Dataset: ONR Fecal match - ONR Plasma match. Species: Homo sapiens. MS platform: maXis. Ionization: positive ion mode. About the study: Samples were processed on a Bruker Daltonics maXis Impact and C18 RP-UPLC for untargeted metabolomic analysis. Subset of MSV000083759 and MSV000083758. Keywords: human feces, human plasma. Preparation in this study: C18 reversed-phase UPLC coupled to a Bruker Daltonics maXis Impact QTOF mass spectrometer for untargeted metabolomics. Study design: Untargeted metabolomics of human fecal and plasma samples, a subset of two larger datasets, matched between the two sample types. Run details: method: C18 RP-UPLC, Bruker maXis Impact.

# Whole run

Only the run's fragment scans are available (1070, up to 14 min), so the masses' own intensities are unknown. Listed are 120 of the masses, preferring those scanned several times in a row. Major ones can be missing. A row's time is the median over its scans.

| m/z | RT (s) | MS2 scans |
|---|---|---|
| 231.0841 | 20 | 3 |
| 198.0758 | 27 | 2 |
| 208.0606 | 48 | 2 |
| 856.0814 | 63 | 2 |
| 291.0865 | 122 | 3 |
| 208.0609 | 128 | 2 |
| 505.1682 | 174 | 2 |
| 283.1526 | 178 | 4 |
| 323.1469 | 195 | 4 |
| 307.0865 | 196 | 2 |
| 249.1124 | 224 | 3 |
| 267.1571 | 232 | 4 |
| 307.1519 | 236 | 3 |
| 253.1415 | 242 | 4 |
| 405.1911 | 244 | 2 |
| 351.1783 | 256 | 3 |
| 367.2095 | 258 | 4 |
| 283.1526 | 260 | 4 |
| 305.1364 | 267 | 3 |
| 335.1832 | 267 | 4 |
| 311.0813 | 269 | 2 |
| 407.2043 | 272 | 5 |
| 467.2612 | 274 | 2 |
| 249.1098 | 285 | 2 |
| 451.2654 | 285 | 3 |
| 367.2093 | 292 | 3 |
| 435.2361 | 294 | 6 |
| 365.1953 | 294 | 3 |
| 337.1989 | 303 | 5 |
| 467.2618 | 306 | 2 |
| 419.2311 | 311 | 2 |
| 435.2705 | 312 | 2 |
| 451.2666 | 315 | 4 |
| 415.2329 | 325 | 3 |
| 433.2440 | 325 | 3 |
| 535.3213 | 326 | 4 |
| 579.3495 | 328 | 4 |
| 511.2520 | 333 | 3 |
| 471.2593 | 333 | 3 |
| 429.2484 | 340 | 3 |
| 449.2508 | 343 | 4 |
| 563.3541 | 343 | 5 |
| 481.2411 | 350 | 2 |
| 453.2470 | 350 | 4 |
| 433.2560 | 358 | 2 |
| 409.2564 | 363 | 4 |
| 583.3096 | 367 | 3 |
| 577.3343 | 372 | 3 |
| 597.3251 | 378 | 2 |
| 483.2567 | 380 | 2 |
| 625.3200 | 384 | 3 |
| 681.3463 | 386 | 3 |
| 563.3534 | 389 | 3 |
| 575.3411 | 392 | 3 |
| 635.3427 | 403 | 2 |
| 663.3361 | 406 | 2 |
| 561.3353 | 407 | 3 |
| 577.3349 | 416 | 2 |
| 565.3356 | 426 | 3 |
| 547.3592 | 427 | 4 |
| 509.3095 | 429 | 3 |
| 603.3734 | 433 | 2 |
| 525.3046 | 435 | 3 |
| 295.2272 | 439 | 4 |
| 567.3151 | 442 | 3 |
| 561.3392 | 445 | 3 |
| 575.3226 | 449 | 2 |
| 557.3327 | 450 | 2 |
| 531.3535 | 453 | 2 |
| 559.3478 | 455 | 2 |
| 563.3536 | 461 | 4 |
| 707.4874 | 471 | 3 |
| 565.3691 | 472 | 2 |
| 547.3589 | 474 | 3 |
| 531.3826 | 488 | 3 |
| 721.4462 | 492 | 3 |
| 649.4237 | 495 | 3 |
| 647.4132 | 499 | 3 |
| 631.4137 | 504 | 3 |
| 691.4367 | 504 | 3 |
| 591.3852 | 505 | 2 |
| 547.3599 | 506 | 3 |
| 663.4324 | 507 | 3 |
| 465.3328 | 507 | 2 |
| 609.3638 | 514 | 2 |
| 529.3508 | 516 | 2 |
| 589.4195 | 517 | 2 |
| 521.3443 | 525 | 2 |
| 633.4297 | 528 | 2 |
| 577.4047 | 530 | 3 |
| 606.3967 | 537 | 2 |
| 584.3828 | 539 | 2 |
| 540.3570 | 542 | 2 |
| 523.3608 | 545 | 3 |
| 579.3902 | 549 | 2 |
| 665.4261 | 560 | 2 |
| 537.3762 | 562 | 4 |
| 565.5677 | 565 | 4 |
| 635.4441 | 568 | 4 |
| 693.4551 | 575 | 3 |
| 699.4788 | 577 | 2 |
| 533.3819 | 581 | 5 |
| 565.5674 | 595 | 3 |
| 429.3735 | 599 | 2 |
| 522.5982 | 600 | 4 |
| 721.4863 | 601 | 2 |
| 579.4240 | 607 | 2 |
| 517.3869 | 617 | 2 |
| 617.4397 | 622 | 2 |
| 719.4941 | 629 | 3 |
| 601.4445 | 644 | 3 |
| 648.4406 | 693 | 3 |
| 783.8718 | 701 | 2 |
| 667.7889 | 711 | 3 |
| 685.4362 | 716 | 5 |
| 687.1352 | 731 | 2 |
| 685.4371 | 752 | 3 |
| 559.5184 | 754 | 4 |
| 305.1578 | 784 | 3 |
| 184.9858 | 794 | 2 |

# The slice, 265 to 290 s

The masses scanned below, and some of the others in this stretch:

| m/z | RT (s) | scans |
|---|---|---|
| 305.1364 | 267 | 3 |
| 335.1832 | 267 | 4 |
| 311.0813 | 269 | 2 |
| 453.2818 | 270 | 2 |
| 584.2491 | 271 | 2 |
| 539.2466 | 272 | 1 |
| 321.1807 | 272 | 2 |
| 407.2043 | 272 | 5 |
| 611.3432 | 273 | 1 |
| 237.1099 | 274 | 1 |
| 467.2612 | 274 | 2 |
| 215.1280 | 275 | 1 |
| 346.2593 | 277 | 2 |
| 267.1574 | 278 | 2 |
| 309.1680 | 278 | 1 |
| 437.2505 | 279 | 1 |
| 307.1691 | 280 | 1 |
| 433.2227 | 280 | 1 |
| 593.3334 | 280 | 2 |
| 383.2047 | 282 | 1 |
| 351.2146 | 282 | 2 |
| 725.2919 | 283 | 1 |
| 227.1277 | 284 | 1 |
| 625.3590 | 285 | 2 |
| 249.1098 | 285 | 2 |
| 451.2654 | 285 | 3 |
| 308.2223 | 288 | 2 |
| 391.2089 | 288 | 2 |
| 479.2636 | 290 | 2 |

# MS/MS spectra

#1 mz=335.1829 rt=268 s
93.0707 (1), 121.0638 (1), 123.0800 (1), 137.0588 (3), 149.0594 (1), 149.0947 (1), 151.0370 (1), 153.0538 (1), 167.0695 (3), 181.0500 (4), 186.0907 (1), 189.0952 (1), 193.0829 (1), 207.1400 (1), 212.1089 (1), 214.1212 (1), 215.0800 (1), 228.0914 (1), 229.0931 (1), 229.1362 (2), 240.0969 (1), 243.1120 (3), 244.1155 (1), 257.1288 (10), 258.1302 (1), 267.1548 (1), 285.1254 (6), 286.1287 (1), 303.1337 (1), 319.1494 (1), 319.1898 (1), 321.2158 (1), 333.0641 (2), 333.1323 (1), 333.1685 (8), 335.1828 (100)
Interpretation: Best ion formula, uncertain: C17H28NaO5+. A better scan would help confirm this.

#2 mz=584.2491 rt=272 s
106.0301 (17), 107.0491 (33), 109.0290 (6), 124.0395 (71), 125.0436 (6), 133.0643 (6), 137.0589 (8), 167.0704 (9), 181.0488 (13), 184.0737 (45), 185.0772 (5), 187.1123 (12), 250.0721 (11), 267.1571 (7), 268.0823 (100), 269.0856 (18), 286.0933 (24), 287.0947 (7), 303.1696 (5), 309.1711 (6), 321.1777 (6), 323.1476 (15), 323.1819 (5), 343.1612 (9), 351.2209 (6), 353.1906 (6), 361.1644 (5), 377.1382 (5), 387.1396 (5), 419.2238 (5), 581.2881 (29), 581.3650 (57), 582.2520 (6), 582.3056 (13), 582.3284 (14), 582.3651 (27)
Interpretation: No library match. No formula scored well. Low-mass fragments fit 124.0395 C6H6NO2+, 109.0290 C6H5O2+, 107.0491 C7H7O+.

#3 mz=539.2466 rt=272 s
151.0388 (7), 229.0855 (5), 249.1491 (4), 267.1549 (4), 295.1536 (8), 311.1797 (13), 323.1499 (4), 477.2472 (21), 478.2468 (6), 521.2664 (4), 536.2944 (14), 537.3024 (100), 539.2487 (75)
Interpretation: The ion is C25H40NaO11+. A better scan would help confirm this.

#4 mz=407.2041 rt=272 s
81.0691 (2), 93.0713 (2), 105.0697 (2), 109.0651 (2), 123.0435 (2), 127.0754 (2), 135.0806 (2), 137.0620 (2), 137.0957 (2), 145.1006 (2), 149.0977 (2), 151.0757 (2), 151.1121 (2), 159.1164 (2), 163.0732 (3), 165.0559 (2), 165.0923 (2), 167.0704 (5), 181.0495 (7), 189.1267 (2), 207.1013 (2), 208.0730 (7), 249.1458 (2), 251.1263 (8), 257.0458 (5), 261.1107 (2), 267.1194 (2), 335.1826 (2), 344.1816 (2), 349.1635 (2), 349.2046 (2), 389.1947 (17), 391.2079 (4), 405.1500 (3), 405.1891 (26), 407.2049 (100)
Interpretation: Best ion formula, uncertain: C20H32NaO7+.
Peaks: 81.0691 C6H9+ | 105.0697 C8H9+ | 109.0651 C7H9O+ | 123.0435 C7H7O2+ | 127.0754 C7H11O2+ | 135.0806 C9H11O+ | 137.0957 C9H13O+ | 145.1006 C11H13+ | 151.0757 C9H11O2+ | 151.1121 C10H15O+ | 159.1164 C12H15+ | 163.0732 C8H12NaO2+ | 165.0559 C9H9O3+ | 165.0923 C10H13O2+ | 167.0704 C9H11O3+ | 181.0495 C9H9O4+ | 207.1013 C12H15O3+ | 208.0730 C11H12O4+• | 249.1458 C13H22NaO3+ | 251.1263 C12H20NaO4+ | 261.1107 C13H18NaO4+ | 335.1826 C17H28NaO5+ | 349.1635 C17H26NaO6+ | 389.1947 C20H30NaO6+ | 407.2049 C20H32NaO7+ precursor

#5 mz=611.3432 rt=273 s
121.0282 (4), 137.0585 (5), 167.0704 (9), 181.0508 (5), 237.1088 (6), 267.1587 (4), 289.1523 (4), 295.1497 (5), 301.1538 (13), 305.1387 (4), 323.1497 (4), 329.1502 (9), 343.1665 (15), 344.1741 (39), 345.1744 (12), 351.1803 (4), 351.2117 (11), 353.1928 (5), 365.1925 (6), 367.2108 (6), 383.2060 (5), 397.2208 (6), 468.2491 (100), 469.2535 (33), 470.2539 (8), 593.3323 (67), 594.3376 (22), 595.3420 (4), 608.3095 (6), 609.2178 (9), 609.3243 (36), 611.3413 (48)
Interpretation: Ion C33H47N4O7+, likely [M+H]+ of C33H46N4O7; structure open.

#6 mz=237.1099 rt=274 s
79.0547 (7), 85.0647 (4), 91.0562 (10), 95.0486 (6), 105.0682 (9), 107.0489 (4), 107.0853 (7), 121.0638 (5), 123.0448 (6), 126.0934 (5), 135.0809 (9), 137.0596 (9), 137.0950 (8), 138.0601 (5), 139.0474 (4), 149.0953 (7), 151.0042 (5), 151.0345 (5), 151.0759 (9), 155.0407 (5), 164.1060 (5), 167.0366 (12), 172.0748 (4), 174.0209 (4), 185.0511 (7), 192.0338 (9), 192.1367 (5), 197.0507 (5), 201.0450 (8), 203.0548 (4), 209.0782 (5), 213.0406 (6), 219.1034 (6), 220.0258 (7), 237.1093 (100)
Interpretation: The ion is C11H18NaO4+. This ion alone may not settle the call.

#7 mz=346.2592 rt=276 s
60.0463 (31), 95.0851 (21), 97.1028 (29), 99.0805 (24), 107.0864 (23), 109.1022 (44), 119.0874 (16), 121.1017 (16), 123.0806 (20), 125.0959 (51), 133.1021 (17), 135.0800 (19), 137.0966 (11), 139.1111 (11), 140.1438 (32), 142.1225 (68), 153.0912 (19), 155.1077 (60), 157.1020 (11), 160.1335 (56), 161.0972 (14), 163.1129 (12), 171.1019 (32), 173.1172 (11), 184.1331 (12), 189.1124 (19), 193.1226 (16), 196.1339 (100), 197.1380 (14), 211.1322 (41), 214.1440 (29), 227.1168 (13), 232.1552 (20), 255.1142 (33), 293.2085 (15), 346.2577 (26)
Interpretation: Ion C18H36NO5+, likely [M+H]+ of C18H35NO5; structure open.
Peaks: 95.0851 C7H11+ | 99.0805 C6H11O+ | 107.0864 C8H11+ | 109.1022 C8H13+ | 121.1017 C9H13+ | 123.0806 C8H11O+ | 133.1021 C10H13+ | 135.0800 C9H11O+ | 137.0966 C9H13O+ | 139.1111 C9H15O+ | 140.1438 C9H18N+ | 142.1225 C8H16NO+ | 153.0912 C9H13O2+ | 155.1077 C9H15O2+ | 157.1020 C12H13+ | 160.1335 C8H18NO2+ | 161.0972 C11H13O+ | 163.1129 C11H15O+ | 171.1019 C9H15O3+ | 173.1172 C9H17O3+ | 184.1331 C10H18NO2+ | 189.1124 C9H17O4+ | 214.1440 C11H20NO3+ | 232.1552 C11H22NO4+ | 346.2577 C18H36NO5+ precursor

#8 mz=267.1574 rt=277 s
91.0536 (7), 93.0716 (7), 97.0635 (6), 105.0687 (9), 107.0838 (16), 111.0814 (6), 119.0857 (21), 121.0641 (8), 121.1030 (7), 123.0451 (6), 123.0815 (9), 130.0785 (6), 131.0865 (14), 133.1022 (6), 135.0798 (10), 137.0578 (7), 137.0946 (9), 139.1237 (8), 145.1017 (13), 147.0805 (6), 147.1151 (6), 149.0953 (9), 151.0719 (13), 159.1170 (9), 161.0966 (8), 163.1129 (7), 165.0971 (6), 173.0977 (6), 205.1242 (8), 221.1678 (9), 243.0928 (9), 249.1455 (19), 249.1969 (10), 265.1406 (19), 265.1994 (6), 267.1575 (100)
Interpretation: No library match. No formula scored well. Low-mass fragments fit 159.1170 C12H15+, 139.1237 C8H15N2+, 119.0857 C9H11+.

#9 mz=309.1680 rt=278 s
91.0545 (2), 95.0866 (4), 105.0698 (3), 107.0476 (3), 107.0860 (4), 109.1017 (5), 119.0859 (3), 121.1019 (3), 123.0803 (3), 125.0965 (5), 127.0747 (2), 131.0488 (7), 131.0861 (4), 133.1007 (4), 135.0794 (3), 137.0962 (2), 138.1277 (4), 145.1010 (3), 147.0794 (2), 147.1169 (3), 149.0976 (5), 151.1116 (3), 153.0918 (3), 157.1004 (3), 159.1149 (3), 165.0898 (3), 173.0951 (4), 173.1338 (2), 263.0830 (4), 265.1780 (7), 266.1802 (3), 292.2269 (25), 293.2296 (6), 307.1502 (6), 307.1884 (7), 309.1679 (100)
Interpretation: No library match. No formula scored well. Neutral losses: CO2 to 265.1780. Low-mass fragments fit 153.0918 C9H13O2+, 151.1116 C10H15O+, 147.1169 C11H15+, 145.1010 C11H13+, 138.1277 C9H16N+, 137.0962 C9H13O+, 131.0861 C10H11+, 123.0803 C8H11O+, 119.0859 C9H11+, 109.1017 C8H13+, 107.0860 C8H11+, 105.0698 C8H9+, 91.0545 C7H7+.

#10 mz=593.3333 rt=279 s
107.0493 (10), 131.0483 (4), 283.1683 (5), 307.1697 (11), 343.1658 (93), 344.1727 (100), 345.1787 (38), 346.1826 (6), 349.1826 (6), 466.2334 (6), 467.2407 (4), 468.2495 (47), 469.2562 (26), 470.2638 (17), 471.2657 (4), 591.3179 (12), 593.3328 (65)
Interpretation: Ion C33H45N4O6+, likely [M+H]+ of C33H44N4O6; structure open. Class: Tetrapyrroles and derivatives.
Peaks: 107.0493 C7H7O+ | 307.1697 C21H23O2+ | 343.1658 C19H23N2O4+ | 344.1727 C19H24N2O4+• | 466.2334 C26H32N3O5+ | 468.2495 C26H34N3O5+ | 593.3328 C33H45N4O6+ precursor
Structure candidates for C33H44N4O6 [M+H]+, most likely first: CCC1=C(C)C(=O)NC1CC1=NC(=Cc2[nH]c(CC3NC(=O)C(CC)C3C)c(C)c2CCC(=O)O)C(CCC(=O)O)=C1C (in silico), p=12% | CCC=C(C)C(Cc1[nH]c(C=C2N=C(CC3NC(=O)C(C)=C3CC)C(C)=C2CCC(=O)O)c(CCC(=O)O)c1C)NC=O, p=4% | other, p=84%

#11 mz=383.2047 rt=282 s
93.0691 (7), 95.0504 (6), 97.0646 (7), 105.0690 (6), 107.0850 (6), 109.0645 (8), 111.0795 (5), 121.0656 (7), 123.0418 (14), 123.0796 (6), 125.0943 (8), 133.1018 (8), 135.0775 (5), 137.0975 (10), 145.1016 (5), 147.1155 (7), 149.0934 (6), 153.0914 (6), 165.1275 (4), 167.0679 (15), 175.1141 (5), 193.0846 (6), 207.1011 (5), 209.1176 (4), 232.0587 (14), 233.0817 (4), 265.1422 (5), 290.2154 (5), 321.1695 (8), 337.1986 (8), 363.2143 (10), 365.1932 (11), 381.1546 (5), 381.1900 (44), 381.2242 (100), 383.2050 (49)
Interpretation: Best ion formula, uncertain: C18H32NaO7+. A better scan would help confirm this.

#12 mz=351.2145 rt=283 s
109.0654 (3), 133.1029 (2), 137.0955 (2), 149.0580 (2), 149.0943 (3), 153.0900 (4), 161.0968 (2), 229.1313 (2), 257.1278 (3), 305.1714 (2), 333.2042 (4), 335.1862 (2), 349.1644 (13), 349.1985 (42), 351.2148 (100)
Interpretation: Best ion formula, uncertain: C18H32NaO5+.

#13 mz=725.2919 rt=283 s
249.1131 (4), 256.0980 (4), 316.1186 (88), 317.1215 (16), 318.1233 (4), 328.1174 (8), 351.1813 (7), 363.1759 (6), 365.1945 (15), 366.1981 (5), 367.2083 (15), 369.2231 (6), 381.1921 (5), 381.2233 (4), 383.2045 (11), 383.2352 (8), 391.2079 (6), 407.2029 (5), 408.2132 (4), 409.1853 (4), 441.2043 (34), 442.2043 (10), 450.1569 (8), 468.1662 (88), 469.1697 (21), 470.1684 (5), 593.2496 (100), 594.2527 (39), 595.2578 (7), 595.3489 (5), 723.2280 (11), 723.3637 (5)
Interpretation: Best ion formula, uncertain: C37H45N2O13+.
Peaks: 249.1131 C14H17O4+ | 256.0980 C15H14NO3+ | 316.1186 C17H18NO5+ | 351.1813 C19H27O6+ | 367.2083 C15H31N2O8+ | 369.2231 C15H33N2O8+ | 381.1921 C20H29O7+ | 381.2233 C16H33N2O8+ | 391.2079 C17H31N2O8+ | 407.2029 C17H31N2O9+ | 409.1853 C21H29O8+ | 468.1662 C25H26NO8+ | 593.2496 C32H37N2O9+

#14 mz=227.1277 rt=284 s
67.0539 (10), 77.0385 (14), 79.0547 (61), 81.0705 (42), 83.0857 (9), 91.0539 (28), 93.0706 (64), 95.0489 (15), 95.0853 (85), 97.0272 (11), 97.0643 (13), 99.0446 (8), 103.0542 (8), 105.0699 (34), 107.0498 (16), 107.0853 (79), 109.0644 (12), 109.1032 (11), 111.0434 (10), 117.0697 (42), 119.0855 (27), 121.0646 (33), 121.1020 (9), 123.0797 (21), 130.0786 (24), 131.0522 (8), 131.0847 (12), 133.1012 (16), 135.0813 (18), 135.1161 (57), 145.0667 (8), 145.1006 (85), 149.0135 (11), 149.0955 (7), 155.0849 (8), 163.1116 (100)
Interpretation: Ion C12H19O4+, likely [M+H]+ of C12H18O4; structure open.
Peaks: 67.0539 C5H7+ | 77.0385 C6H5+ | 79.0547 C6H7+ | 81.0705 C6H9+ | 83.0857 C6H11+ | 91.0539 C7H7+ | 93.0706 C7H9+ | 95.0489 C6H7O+ | 95.0853 C7H11+ | 97.0643 C6H9O+ | 99.0446 C5H7O2+ | 103.0542 C8H7+ | 105.0699 C8H9+ | 107.0498 C7H7O+ | 107.0853 C8H11+ | 109.0644 C7H9O+ | 111.0434 C6H7O2+ | 117.0697 C9H9+ | 119.0855 C9H11+ | 121.0646 C8H9O+ | 121.1020 C9H13+ | 123.0797 C8H11O+ | 130.0786 C10H10+• | 133.1012 C10H13+ | 135.0813 C9H11O+ | 135.1161 C10H15+ | 145.1006 C11H13+ | 149.0955 C10H13O+ | 155.0849 C12H11+ | 163.1116 C11H15O+

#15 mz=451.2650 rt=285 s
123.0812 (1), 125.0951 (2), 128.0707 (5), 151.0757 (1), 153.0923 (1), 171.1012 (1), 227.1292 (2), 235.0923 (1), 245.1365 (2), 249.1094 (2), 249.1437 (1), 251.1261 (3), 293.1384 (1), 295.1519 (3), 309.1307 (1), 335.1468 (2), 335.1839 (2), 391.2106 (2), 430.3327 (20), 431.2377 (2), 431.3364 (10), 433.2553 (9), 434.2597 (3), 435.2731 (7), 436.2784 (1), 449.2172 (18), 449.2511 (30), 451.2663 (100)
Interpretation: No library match. No formula scored well. Neutral losses: H2O to 433.2553. Low-mass fragments fit 128.0707 C6H10NO2+.

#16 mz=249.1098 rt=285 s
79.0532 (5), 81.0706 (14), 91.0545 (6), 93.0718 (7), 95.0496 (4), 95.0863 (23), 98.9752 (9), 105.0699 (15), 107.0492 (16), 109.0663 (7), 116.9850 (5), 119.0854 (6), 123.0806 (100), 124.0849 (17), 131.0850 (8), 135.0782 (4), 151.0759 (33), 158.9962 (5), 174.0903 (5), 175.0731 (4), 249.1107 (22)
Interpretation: Appears at about the same time as scan 14, and together they fit one molecule, C12H18O4, as [M+H]+ there and [M+Na]+ here. So this ion is probably C12H18NaO4+.
Peaks: 81.0706 C6H9+ | 91.0545 C7H7+ | 95.0496 C6H7O+ | 95.0863 C7H11+ | 105.0699 C8H9+ | 107.0492 C7H7O+ | 119.0854 C9H11+ | 123.0806 C8H11O+ | 131.0850 C10H11+ | 135.0782 C7H12NaO+ | 151.0759 C9H11O2+ | 175.0731 C9H12NaO2+ | 249.1107 C12H18NaO4+ precursor

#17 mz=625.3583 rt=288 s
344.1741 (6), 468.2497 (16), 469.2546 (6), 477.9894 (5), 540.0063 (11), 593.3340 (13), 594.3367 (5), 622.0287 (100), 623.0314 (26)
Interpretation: Best ion formula, uncertain: C34H49N4O7+. A better scan would help confirm this. Some main peaks are unassigned, so the spectrum may be mixed.

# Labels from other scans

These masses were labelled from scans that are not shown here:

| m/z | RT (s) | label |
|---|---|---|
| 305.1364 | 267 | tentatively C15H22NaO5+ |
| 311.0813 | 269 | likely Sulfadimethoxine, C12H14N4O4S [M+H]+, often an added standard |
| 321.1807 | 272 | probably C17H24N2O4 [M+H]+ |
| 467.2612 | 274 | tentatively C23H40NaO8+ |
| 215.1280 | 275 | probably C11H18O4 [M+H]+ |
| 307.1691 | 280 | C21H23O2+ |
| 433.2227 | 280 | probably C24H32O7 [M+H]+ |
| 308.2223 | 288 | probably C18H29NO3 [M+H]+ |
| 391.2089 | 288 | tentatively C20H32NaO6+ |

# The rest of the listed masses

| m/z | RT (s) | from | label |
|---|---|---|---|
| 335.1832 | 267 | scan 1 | tentatively C17H28NaO5+ |
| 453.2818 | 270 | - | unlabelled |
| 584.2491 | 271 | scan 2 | unlabelled |
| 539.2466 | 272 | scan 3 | probably C25H40NaO11+ |
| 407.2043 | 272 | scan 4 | tentatively C20H32NaO7+ |
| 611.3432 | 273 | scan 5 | probably C33H46N4O7 [M+H]+ |
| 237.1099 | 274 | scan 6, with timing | probably [M+Na]+ of the molecule that gives 215.1280 (C11H18O4) |
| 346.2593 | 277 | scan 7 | probably C18H35NO5 [M+H]+ |
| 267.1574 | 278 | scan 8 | unlabelled |
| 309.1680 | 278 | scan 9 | unlabelled |
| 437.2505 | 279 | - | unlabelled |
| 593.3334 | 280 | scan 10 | probably C33H44N4O6 [M+H]+ |
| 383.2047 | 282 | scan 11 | tentatively C18H32NaO7+ |
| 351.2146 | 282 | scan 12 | tentatively C18H32NaO5+ |
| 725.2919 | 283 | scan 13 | tentatively C37H45N2O13+ |
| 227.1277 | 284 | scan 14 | probably C12H18O4 [M+H]+ |
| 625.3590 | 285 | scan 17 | tentatively C34H49N4O7+ (the spectrum may be mixed) |
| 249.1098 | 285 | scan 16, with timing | probably [M+Na]+ of the molecule that gives 227.1277 (C12H18O4) |
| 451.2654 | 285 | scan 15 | unlabelled |
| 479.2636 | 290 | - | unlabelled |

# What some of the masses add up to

- At 275 s, 2 masses probably come from one molecule, C11H18O4: 215.1280 [M+H]+ and 237.1099 [M+Na]+.
- At 284 s, 2 masses probably come from one molecule, C12H18O4: 227.1277 [M+H]+ and 249.1098 [M+Na]+.